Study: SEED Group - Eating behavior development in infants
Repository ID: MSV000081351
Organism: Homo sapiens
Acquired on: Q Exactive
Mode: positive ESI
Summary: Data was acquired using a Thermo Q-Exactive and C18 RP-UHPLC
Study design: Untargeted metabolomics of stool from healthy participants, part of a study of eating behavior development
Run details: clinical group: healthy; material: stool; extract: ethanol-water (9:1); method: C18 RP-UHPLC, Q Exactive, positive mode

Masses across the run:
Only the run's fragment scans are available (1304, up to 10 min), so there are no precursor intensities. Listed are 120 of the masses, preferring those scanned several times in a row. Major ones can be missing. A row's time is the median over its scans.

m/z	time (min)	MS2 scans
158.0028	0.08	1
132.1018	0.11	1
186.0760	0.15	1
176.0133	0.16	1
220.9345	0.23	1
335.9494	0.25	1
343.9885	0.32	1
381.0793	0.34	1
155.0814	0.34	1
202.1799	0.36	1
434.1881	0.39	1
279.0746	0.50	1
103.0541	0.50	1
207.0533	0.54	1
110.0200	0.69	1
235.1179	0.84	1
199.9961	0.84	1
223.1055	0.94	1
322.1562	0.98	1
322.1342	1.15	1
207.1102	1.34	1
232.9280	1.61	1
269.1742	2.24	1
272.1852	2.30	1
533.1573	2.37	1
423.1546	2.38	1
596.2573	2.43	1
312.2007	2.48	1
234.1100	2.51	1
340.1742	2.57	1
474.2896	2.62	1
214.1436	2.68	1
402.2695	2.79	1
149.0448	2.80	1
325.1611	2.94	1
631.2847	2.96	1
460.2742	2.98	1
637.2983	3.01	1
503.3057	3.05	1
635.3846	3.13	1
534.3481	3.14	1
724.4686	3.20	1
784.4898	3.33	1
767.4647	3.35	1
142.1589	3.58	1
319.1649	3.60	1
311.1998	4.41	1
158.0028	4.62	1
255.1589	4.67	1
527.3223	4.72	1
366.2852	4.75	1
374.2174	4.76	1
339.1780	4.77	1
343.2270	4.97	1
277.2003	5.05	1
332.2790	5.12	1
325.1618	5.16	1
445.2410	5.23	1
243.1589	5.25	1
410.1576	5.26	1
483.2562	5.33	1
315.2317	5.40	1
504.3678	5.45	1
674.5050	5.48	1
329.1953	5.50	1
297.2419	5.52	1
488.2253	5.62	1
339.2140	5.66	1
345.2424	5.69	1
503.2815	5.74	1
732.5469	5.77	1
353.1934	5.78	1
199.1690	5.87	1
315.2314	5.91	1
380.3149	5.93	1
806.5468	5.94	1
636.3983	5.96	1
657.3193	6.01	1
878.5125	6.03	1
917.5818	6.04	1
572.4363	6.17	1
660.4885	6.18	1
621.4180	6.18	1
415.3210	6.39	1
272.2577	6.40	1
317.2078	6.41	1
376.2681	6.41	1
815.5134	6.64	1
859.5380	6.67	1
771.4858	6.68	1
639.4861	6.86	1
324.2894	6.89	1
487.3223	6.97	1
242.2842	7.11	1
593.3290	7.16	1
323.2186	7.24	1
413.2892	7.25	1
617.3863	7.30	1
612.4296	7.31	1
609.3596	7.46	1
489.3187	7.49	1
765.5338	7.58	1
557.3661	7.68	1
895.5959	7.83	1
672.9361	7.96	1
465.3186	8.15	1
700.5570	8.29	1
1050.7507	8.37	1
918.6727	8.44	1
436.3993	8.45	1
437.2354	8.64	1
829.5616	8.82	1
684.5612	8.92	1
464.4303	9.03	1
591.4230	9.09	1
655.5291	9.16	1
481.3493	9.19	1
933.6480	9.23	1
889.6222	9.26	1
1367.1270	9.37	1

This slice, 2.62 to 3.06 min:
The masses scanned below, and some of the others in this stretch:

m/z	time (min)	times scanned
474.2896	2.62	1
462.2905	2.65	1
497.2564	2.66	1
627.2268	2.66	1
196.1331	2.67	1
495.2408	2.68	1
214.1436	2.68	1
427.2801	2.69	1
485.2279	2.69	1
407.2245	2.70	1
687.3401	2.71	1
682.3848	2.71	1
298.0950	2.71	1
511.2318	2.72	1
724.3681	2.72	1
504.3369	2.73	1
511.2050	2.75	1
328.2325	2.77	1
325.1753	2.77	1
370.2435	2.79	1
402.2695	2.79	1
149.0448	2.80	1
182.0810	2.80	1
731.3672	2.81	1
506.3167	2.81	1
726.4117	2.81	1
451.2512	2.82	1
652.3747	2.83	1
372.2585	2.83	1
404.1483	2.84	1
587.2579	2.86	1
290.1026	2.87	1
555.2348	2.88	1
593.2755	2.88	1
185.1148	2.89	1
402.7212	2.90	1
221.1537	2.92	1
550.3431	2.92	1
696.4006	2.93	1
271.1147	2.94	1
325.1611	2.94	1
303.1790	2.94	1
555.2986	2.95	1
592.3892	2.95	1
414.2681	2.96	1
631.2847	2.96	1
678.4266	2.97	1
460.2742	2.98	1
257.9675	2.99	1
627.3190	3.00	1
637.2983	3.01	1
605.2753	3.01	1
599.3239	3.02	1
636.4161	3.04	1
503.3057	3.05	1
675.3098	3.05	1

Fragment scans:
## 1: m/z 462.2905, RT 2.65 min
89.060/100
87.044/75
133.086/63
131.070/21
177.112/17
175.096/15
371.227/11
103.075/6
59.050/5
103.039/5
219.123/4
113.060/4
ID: [M+NH4]+ of C19H40O11; a weak lead is OCCOCCOCCOCCOCCOCCOCCOCCOCCOCO or something close to it.
Assigned peaks: 59.050: C3H7O+; 87.044: C4H7O2+; 89.060: C4H9O2+; 103.039: C4H7O3+; 103.075: C5H11O2+; 131.070: C6H11O3+; 175.096: C8H15O4+; 177.112: C8H17O4+; 371.227: C16H35O9+ (loss of C3H9NO2)

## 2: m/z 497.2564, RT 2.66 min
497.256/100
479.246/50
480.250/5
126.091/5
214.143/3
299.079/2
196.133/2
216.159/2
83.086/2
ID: [M+Na]+ of C20H42O12; a weak lead is OCCOCCOCCOCCOCCOOCCOCCOCCOCCOCCO or something close to it. This ion alone may not settle the call.
Assigned peaks: 479.246: C20H40NaO11+ (loss of H2O); 497.256: C20H42NaO12+ precursor

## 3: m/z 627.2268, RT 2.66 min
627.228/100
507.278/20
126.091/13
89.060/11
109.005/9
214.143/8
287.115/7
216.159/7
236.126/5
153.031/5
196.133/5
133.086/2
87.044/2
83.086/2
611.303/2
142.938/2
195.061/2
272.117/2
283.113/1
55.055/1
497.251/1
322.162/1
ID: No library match. No formula scored well. Fragments with one fitting formula: 89.060 C4H9O2+, 87.044 C4H7O2+, 83.086 C6H11+, 55.055 C4H7+. Commonly read as 89.060 (polyethylene glycol unit), though other structures fit.

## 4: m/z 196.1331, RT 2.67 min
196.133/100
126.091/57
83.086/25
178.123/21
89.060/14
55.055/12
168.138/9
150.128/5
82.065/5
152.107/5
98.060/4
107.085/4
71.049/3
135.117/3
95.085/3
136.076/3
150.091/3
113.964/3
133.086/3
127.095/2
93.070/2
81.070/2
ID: Composition C11H18NO2+; not identified further.
Assigned peaks: 55.055: C4H7+; 71.049: C4H7O+; 82.065: C5H8N+; 83.086: C6H11+; 95.085: C7H11+; 98.060: C5H8NO+ (loss of C6H10O); 107.085: C8H11+ (loss of C3H7NO2); 126.091: C7H12NO+ (loss of C4H6O); 135.117: C10H15+ (loss of CH3NO2); 136.076: C8H10NO+ (loss of C3H8O); 150.091: C9H12NO+ (loss of C2H6O); 150.128: C10H16N+ (loss of CH2O2); 152.107: C9H14NO+ (loss of C2H4O); 168.138: C10H18NO+ (loss of CO); 178.123: C11H16NO+ (loss of H2O); 196.133: C11H18NO2+ precursor

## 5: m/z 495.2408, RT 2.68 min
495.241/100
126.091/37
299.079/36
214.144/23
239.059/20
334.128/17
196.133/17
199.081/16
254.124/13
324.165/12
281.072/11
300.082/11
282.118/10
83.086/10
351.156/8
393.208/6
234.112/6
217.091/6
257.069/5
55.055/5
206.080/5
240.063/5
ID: Tentative composition C20H40NaO12+. A better scan would help confirm this. Some main peaks are unassigned, so the spectrum may be mixed.

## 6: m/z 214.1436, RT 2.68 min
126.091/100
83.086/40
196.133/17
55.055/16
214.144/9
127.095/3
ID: Composition C11H20NO3+; not identified further.
Assigned peaks: 55.055: C4H7+; 83.086: C6H11+; 126.091: C7H12NO+ (loss of C4H8O2); 196.133: C11H18NO2+ (loss of H2O); 214.144: C11H20NO3+ precursor

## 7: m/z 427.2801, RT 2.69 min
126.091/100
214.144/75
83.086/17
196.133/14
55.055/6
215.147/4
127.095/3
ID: Composition C22H39N2O6+; not identified further.
Assigned peaks: 55.055: C4H7+; 83.086: C6H11+; 126.091: C7H12NO+; 196.133: C11H18NO2+; 214.144: C11H20NO3+

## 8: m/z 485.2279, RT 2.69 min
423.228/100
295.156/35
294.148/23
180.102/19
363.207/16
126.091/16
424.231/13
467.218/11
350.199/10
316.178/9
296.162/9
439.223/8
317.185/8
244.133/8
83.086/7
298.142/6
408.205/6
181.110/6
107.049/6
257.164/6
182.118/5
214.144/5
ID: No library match. Tentative formulas, best first: C26H33N2O7+, score 0.89. If right, neutral C26H32N2O7, [M+H]+. Assuming C26H33N2O7+: assigned ions: 467.218 C26H31N2O6+, 439.223 C25H31N2O5+, 423.228 C25H31N2O4+, 363.207 C23H27N2O2+, 317.185 C18H25N2O3+, 298.142 C18H20NO3+, 294.148 C19H20NO2+, 257.164 C16H21N2O+, 244.133 C15H18NO2+, 214.144 C11H20NO3+, 182.118 C10H16NO2+, 180.102 C10H14NO2+, 126.091 C7H12NO+, 107.049 C7H7O+, 83.086 C6H11+. Mass differences fit H2O to 467.218.

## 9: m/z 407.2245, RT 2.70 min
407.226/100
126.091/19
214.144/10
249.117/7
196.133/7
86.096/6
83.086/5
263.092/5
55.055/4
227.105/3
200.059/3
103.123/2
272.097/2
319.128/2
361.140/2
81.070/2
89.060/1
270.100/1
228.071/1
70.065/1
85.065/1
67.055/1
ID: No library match. No formula scored well. Fragments with one fitting formula: 103.123 C5H15N2+, 89.060 C4H9O2+, 86.096 C5H12N+, 85.065 C5H9O+, 83.086 C6H11+, 81.070 C6H9+, 70.065 C4H8N+, 67.055 C5H7+, 55.055 C4H7+. Commonly read as 86.096 (leucine or isoleucine immonium), though other structures fit.

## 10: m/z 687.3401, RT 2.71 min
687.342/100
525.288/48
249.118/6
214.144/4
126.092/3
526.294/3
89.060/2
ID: C28H56NaO17+; most likely C28H56O17 as [M+Na]+. No structure assigned. This ion alone may not settle the call.
Assigned peaks: 525.288: C22H46NaO12+; 687.342: C28H56NaO17+ precursor

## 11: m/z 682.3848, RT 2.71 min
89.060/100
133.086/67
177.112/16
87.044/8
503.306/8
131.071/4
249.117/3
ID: Elutes with scan 10, and together they fit one molecule, C28H56O17, as [M+Na]+ there and [M+NH4]+ here. So this ion is probably C28H60NO17+.
Assigned peaks: 87.044: C4H7O2+; 89.060: C4H9O2+; 177.112: C8H17O4+; 503.306: C22H47O12+
Chance of each structure for C28H56O17 [M+NH4]+: OCCOCCOCCOCCOCCOCCOCCOCCOCCOCCOCCOC1OC(CO)C(O)C(O)C1O (in silico), p=16%; something else, p=84%

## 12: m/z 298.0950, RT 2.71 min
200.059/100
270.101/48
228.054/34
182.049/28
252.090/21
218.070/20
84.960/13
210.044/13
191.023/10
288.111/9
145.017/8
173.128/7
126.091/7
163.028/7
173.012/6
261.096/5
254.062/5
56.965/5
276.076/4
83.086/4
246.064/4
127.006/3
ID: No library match. Tentative formulas, best first: C13H17ClN3O3+, score 0.37. Mass differences fit CO to 270.101, CH2O2 to 252.090. Fragments with one fitting formula: 126.091 C7H12NO+.

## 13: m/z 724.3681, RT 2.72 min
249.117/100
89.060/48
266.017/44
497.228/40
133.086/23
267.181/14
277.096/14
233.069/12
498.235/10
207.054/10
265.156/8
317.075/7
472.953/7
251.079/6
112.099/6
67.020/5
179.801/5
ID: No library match. No formula scored well. Fragments with one fitting formula: 89.060 C4H9O2+. Commonly read as 89.060 (polyethylene glycol unit), though other structures fit.

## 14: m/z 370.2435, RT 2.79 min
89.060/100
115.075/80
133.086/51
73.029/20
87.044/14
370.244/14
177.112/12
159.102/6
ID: C16H36NO8+; most likely C16H32O8 as [M+NH4]+. No structure assigned.
Assigned peaks: 73.029: C3H5O2+; 87.044: C4H7O2+; 89.060: C4H9O2+; 115.075: C6H11O2+; 159.102: C8H15O3+; 177.112: C8H17O4+; 370.244: C16H36NO8+ precursor

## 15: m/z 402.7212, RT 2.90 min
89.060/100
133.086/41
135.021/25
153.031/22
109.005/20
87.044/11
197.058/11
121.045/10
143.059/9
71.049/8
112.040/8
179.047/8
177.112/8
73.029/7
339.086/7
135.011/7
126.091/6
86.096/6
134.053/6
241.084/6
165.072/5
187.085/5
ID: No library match. No formula scored well. Fragments with one fitting formula: 126.091 C7H12NO+, 89.060 C4H9O2+, 87.044 C4H7O2+, 86.096 C5H12N+, 73.029 C3H5O2+, 71.049 C4H7O+. Commonly read as 89.060 (polyethylene glycol unit), though other structures fit.

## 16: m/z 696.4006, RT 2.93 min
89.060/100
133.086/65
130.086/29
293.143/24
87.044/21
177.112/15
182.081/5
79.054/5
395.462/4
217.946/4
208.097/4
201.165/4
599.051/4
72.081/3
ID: Composition C29H62NO17+; not identified further. Class: Organooxygen compounds.
Assigned peaks: 79.054: C6H7+; 87.044: C4H7O2+; 89.060: C4H9O2+; 177.112: C8H17O4+; 182.081: C9H12NO3+; 208.097: C11H14NO3+

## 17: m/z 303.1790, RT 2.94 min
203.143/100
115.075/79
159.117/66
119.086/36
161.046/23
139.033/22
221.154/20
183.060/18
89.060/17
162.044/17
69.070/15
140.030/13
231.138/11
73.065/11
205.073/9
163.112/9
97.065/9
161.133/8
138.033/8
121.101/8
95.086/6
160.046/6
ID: C15H27O6+; most likely C15H26O6 as [M+H]+. No structure assigned.
Assigned peaks: 69.070: C5H9+; 73.065: C4H9O+; 89.060: C4H9O2+; 95.086: C7H11+; 97.065: C6H9O+; 115.075: C6H11O2+; 119.086: C9H11+; 121.101: C9H13+; 159.117: C12H15+; 161.133: C12H17+; 163.112: C11H15O+; 203.143: C14H19O+; 221.154: C14H21O2+; 231.138: C15H19O2+

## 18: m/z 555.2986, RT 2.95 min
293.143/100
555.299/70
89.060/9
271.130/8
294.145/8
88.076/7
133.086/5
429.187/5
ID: Tentative composition C23H48NaO13+. This ion alone may not settle the call. Some main peaks are unassigned, so the spectrum may be mixed.

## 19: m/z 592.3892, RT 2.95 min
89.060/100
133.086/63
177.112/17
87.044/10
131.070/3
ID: C26H58NO13+; most likely C26H54O13 as [M+NH4]+. No structure assigned.
Assigned peaks: 87.044: C4H7O2+; 89.060: C4H9O2+; 177.112: C8H17O4+
Chance of each structure for C26H54O13 [M+NH4]+: CCOCCOCCOCCOCCOCCOCCOCCOCCOCCOCCOCCOCCO, p=43%; OCCOCCOCCOCCOCCOCCCCOCCOCCOCCOCCOCCOCCO, p=5%; something else, p=52%

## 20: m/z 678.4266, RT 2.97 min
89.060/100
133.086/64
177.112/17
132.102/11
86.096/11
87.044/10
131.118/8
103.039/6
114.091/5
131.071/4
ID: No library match. Tentative formulas, best first: C30H64NO15+, score 0.36. Fragments with one fitting formula: 103.039 C4H7O3+, 89.060 C4H9O2+, 87.044 C4H7O2+, 86.096 C5H12N+. Commonly read as 89.060 (polyethylene glycol unit), though other structures fit.

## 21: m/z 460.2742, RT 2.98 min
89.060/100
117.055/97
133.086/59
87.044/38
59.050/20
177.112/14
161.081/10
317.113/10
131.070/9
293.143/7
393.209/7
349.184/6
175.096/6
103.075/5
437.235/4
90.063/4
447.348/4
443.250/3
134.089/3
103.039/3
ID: [M+NH4]+ of C19H38O11; a weak lead is COC(=O)COCCOCCOCCOCCOCCOCCOCCOCCO or something close to it.
Assigned peaks: 59.050: C3H7O+; 87.044: C4H7O2+; 89.060: C4H9O2+; 103.075: C5H11O2+; 117.055: C5H9O3+; 131.070: C6H11O3+; 161.081: C7H13O4+; 175.096: C8H15O4+; 177.112: C8H17O4+; 349.184: C16H29O8+
Chance of each structure for C19H38O11 [M+NH4]+: COC(=O)COCCOCCOCCOCCOCCOCCOCCOCCO, p=38%; O=C(O)CCOCCOCCOCCOCCOCCOCCOCCOCCO, p=17%; something else, p=45%

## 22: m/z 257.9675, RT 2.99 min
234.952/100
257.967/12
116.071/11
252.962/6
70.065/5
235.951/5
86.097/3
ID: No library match. No formula scored well.

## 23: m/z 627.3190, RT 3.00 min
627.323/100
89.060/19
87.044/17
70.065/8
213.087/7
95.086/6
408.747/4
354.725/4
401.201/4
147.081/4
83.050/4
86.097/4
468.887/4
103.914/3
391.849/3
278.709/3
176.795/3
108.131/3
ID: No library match. No formula scored well. Fragments with one fitting formula: 95.086 C7H11+, 89.060 C4H9O2+, 87.044 C4H7O2+, 86.097 C5H12N+, 83.050 C5H7O+, 70.065 C4H8N+. Commonly read as 89.060 (polyethylene glycol unit), 86.097 (leucine or isoleucine immonium), 70.065 (proline immonium), though other structures fit.

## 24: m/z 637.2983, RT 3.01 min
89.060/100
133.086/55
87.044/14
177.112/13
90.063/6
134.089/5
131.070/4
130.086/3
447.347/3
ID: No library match. No formula scored well. Fragments with one fitting formula: 89.060 C4H9O2+, 87.044 C4H7O2+. Commonly read as 89.060 (polyethylene glycol unit), though other structures fit.

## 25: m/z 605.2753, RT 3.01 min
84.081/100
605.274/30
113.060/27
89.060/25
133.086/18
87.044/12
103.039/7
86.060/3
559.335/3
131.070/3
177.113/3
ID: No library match. Tentative formulas, best first: C23H45N2O16+, score 0.50. Assuming C23H45N2O16+: assigned ions: 113.060 C6H9O2+, 103.039 C4H7O3+, 89.060 C4H9O2+, 87.044 C4H7O2+, 84.081 C5H10N+.

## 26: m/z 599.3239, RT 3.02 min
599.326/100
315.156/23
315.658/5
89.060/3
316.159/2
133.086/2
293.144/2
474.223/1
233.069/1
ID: C25H52NaO14+; most likely C25H52O14 as [M+Na]+. No structure assigned. This ion alone may not settle the call.
Assigned peaks: 89.060: C4H9O2+; 599.326: C25H52NaO14+ precursor

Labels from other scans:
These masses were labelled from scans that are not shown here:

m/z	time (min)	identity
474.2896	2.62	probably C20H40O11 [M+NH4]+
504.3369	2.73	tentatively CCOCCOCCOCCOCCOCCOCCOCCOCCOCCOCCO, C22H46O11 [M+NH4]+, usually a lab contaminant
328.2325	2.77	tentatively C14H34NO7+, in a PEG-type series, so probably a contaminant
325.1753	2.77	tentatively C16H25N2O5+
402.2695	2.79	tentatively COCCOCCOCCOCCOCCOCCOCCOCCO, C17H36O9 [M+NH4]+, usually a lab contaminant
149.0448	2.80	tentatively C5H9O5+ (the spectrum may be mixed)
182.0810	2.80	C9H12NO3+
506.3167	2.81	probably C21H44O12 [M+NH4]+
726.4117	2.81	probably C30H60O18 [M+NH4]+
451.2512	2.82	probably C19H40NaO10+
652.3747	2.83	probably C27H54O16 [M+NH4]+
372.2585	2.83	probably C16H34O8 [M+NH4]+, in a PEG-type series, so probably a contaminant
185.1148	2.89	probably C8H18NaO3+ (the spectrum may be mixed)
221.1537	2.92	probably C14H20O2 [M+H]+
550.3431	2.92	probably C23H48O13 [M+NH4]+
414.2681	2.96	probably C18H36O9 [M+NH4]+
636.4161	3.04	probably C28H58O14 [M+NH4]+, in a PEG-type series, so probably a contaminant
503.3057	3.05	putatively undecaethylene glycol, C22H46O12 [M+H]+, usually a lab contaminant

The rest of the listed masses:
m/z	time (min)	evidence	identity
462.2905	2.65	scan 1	tentatively OCCOCCOCCOCCOCCOCCOCCOCCOCCOCO or an isomer, C19H40O11 [M+NH4]+, usually a lab contaminant
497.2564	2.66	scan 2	tentatively OCCOCCOCCOCCOCCOOCCOCCOCCOCCOCCO or an isomer, C20H42O12 [M+Na]+, usually a lab contaminant
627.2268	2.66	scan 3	unknown
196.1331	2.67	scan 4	C11H18NO2+
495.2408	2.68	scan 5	tentatively C20H40NaO12+ (the spectrum may be mixed)
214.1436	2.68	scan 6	C11H20NO3+
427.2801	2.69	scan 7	C22H39N2O6+
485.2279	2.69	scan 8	unknown
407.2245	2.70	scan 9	unknown
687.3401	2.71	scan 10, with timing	probably [M+Na]+ of the molecule that gives 682.3848 (C28H56O17)
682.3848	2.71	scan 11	probably C28H56O17 [M+NH4]+
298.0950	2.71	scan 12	unknown
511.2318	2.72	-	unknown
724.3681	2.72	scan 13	unknown
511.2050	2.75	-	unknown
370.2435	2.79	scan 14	probably C16H32O8 [M+NH4]+
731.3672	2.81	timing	probably [M+Na]+ of the molecule that gives 726.4117 (C30H60O18)
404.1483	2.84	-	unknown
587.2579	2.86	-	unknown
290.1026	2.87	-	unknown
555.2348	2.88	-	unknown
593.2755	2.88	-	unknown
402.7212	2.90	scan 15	unknown
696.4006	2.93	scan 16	C29H62NO17+
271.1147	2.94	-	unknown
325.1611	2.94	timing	probably [M+Na]+ of the molecule that gives 303.1790 (C15H26O6)
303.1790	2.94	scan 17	probably C15H26O6 [M+H]+
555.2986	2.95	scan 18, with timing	probably [M+Na]+ of the molecule that gives 550.3431 (C23H48O13)
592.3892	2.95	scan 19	probably C26H54O13 [M+NH4]+, in a PEG-type series, so probably a contaminant
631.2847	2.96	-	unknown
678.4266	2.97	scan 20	unknown
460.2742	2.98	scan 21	tentatively COC(=O)COCCOCCOCCOCCOCCOCCOCCOCCO or an isomer, C19H38O11 [M+NH4]+, usually a lab contaminant
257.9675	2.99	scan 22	unknown
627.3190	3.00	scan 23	unknown
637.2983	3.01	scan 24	unknown
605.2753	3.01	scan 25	unknown
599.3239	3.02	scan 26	probably C25H52O14 [M+Na]+
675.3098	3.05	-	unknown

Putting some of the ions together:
- At 2.71 min, 2 masses probably come from one molecule, C28H56O17: 682.3848 [M+NH4]+ and 687.3401 [M+Na]+.
- At 2.81 min, 2 masses probably come from one molecule, C30H60O18: 726.4117 [M+NH4]+ and 731.3672 [M+Na]+.
- At 2.92 min, 2 masses probably come from one molecule, C23H48O13: 550.3431 [M+NH4]+ and 555.2986 [M+Na]+.
- At 2.94 min, 2 masses probably come from one molecule, C15H26O6: 303.1790 [M+H]+ and 325.1611 [M+Na]+.